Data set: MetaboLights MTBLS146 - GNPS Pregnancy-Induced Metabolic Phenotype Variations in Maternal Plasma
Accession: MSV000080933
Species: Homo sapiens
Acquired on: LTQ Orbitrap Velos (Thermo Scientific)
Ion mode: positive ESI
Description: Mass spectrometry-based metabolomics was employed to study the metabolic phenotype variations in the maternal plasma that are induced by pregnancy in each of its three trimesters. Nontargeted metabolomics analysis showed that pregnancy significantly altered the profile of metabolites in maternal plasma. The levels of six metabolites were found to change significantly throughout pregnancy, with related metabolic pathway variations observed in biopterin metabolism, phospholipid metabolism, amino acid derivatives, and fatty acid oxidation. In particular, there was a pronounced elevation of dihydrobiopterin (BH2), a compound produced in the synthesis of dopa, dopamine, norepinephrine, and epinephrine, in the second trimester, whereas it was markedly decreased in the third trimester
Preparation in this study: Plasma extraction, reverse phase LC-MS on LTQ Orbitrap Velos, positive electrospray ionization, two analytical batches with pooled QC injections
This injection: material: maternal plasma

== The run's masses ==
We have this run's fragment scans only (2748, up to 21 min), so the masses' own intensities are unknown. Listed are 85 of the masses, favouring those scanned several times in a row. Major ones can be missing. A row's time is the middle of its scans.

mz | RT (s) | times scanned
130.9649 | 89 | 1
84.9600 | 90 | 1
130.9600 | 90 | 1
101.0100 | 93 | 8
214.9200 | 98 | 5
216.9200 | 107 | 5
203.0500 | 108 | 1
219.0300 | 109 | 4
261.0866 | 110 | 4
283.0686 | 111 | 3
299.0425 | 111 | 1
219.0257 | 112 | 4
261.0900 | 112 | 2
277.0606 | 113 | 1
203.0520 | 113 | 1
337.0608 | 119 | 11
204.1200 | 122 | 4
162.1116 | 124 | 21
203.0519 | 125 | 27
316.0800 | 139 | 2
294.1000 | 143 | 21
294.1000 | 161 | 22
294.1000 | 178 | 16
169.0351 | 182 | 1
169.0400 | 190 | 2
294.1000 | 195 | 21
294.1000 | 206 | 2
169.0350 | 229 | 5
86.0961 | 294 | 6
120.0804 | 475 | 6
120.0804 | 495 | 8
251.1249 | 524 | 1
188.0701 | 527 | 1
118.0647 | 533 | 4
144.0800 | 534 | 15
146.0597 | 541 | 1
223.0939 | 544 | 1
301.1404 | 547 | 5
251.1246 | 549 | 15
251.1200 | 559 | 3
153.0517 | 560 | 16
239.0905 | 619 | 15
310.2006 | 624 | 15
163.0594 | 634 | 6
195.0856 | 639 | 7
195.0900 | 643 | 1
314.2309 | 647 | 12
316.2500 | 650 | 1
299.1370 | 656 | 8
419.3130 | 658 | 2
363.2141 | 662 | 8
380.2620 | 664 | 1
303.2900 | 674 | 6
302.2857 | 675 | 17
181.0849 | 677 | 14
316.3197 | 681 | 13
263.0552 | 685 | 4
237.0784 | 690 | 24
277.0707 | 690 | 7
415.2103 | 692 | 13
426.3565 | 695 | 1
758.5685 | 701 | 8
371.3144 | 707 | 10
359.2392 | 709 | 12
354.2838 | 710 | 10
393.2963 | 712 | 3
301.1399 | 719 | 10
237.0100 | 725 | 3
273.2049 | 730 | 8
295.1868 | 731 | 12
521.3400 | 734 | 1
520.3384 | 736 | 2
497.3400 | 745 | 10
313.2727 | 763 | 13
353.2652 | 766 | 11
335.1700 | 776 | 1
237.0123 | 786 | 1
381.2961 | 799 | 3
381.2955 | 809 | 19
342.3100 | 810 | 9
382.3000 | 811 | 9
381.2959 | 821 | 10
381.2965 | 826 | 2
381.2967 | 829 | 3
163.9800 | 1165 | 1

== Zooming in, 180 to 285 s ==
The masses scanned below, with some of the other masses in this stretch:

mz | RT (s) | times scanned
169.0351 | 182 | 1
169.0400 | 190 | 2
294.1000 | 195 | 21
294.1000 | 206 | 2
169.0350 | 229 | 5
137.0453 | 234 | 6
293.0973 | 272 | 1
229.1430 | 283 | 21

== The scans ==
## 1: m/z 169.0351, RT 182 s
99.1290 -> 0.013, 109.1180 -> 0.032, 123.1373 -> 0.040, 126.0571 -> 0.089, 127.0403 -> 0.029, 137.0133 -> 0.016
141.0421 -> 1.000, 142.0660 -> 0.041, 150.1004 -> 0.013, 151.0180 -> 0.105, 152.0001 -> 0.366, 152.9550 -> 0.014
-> [M+H]+ of C5H4N4O3, probably Uric acid, O=c1[nH]c(=O)c2[nH]c(O)nc2[nH]1. A better scan would help confirm this. (p = 0.71).
Candidates for C5H4N4O3 [M+H]+, with the chance of each: Uric acid, O=c1[nH]c(=O)c2[nH]c(O)nc2[nH]1 0.71 | not listed 0.29
Annotated peaks: 141.0421 C4H5N4O2+ (CO lost)

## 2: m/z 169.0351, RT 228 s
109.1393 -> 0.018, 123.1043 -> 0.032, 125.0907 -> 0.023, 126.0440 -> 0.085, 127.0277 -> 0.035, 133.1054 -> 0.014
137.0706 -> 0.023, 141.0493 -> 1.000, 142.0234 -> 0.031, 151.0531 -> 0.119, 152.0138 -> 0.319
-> Ion formula probably C5H5N4O3+. A better scan would help confirm this. Much of the strong signal is not assigned to this ion.

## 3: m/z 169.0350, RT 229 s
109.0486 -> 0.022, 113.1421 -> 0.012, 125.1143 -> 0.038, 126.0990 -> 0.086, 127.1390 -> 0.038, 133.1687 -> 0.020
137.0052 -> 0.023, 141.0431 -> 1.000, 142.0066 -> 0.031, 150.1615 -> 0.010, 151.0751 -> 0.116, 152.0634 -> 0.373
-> Ion formula probably C5H5N4O3+. A better scan would help confirm this.

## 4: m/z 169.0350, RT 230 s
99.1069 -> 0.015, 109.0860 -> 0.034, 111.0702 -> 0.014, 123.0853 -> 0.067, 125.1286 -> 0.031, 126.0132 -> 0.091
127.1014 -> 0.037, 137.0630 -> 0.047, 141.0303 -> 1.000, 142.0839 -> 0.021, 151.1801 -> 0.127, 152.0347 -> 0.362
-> Ion formula probably C5H5N4O3+. A better scan would help confirm this.

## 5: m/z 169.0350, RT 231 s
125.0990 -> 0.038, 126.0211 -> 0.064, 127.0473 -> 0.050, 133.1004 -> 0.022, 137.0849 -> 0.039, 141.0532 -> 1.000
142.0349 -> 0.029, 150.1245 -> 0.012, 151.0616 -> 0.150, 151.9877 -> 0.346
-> Ion formula probably C5H5N4O3+. A better scan would help confirm this. Much of the strong signal is not assigned to this ion.

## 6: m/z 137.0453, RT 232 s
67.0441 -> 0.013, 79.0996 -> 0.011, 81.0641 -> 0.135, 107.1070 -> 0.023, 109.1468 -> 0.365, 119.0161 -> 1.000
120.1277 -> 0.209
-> Ion formula probably C5H5N4O+. A better scan would help confirm this. Much of the strong signal is not assigned to this ion.

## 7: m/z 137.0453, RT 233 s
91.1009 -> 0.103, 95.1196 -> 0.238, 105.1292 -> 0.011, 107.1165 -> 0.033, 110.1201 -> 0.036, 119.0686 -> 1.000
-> Ion formula probably C5H5N4O+. A better scan would help confirm this. Much of the strong signal is not assigned to this ion.

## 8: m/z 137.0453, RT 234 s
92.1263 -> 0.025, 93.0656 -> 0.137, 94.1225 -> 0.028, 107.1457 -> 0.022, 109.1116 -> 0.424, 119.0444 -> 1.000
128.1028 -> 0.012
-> Ion formula probably C5H5N4O+. A better scan would help confirm this. Much of the strong signal is not assigned to this ion.

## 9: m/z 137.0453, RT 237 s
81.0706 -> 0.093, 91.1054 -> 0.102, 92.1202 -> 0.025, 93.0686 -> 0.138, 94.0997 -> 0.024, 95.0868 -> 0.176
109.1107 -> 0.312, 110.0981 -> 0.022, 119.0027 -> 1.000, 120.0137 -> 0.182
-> Ion formula probably C5H5N4O+. A better scan would help confirm this. Much of the strong signal is not assigned to this ion.

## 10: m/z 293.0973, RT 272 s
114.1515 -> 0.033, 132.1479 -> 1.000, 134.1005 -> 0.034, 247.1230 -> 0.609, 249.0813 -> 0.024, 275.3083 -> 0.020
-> Ion formula probably C10H17N2O8+. Another ion of the same compound would help confirm this. Much of the strong signal is not assigned to this ion.

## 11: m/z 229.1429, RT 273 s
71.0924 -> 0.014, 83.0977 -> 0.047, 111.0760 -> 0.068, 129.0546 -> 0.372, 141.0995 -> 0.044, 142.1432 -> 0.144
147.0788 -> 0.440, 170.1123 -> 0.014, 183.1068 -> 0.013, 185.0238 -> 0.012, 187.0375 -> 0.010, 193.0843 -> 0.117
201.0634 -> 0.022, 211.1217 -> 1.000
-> Ion formula probably C12H21O4+. A better scan would help confirm this. Much of the strong signal is not assigned to this ion.

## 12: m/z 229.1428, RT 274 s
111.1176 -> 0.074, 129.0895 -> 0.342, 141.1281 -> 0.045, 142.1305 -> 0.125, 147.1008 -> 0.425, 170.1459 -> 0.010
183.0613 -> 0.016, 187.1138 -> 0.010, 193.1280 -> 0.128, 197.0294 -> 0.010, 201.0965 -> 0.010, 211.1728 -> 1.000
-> Ion formula probably C12H21O4+. A better scan would help confirm this. Much of the strong signal is not assigned to this ion.

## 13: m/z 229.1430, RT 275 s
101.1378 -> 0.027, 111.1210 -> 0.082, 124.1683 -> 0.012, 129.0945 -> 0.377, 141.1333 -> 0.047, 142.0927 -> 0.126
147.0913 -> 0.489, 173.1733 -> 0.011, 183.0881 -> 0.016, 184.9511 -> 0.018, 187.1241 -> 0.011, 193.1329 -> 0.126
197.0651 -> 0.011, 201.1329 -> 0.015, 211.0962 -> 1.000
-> Ion formula probably C12H21O4+. A better scan would help confirm this. Much of the strong signal is not assigned to this ion.

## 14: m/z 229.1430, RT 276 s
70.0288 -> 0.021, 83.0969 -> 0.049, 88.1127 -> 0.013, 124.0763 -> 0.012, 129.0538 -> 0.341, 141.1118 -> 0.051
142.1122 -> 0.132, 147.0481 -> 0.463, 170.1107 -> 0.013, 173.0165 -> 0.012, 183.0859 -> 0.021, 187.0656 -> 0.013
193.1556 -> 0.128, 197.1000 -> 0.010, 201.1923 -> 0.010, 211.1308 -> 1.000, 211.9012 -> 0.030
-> Ion formula probably C12H21O4+. A better scan would help confirm this. (p = 0.89).
Annotated peaks: 211.1308 C12H19O3+ (H2O lost) | 129.0538 C6H9O3+

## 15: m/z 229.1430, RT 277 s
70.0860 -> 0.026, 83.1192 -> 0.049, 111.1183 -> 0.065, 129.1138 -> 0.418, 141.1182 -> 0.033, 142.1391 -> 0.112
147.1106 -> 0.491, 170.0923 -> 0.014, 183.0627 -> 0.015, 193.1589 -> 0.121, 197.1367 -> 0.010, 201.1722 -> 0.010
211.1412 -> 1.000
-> Ion formula probably C12H21O4+. A better scan would help confirm this. Much of the strong signal is not assigned to this ion.

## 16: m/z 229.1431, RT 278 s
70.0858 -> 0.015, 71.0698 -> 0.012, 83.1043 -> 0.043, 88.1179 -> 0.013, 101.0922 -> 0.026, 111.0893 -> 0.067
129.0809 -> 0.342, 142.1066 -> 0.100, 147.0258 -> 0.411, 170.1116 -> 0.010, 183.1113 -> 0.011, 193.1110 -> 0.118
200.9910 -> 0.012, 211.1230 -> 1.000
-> Ion formula C12H21O4+; adduct and structure open. A better scan would help confirm this. Much of the strong signal is not assigned to this ion.

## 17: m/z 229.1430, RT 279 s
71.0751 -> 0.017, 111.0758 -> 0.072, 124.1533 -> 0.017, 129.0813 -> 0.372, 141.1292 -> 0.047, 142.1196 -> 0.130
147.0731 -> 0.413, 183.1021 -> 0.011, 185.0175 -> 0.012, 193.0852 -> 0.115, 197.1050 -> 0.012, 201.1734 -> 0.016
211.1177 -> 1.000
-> Ion formula C12H21O4+; adduct and structure open. A better scan would help confirm this. Much of the strong signal is not assigned to this ion.

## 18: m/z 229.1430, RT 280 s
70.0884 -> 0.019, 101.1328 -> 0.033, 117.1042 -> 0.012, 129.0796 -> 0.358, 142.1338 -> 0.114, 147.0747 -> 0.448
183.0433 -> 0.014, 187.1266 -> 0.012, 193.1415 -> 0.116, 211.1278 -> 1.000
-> Ion formula probably C12H21O4+. A better scan would help confirm this. Much of the strong signal is not assigned to this ion.

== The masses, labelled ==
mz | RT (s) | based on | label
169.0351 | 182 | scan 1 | likely Uric acid, C5H4N4O3 [M+H]+
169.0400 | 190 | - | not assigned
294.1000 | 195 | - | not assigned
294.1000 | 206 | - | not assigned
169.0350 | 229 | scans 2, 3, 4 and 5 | tentatively C5H5N4O3+ (the spectrum may be mixed)
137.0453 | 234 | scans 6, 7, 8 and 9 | tentatively C5H5N4O+ (the spectrum may be mixed)
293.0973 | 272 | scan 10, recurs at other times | tentatively C10H17N2O8+ (the spectrum may be mixed) (perhaps background, or a peak's tail)
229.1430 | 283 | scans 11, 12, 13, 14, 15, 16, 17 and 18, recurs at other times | tentatively C12H21O4+ (the spectrum may be mixed) (perhaps background, or a peak's tail)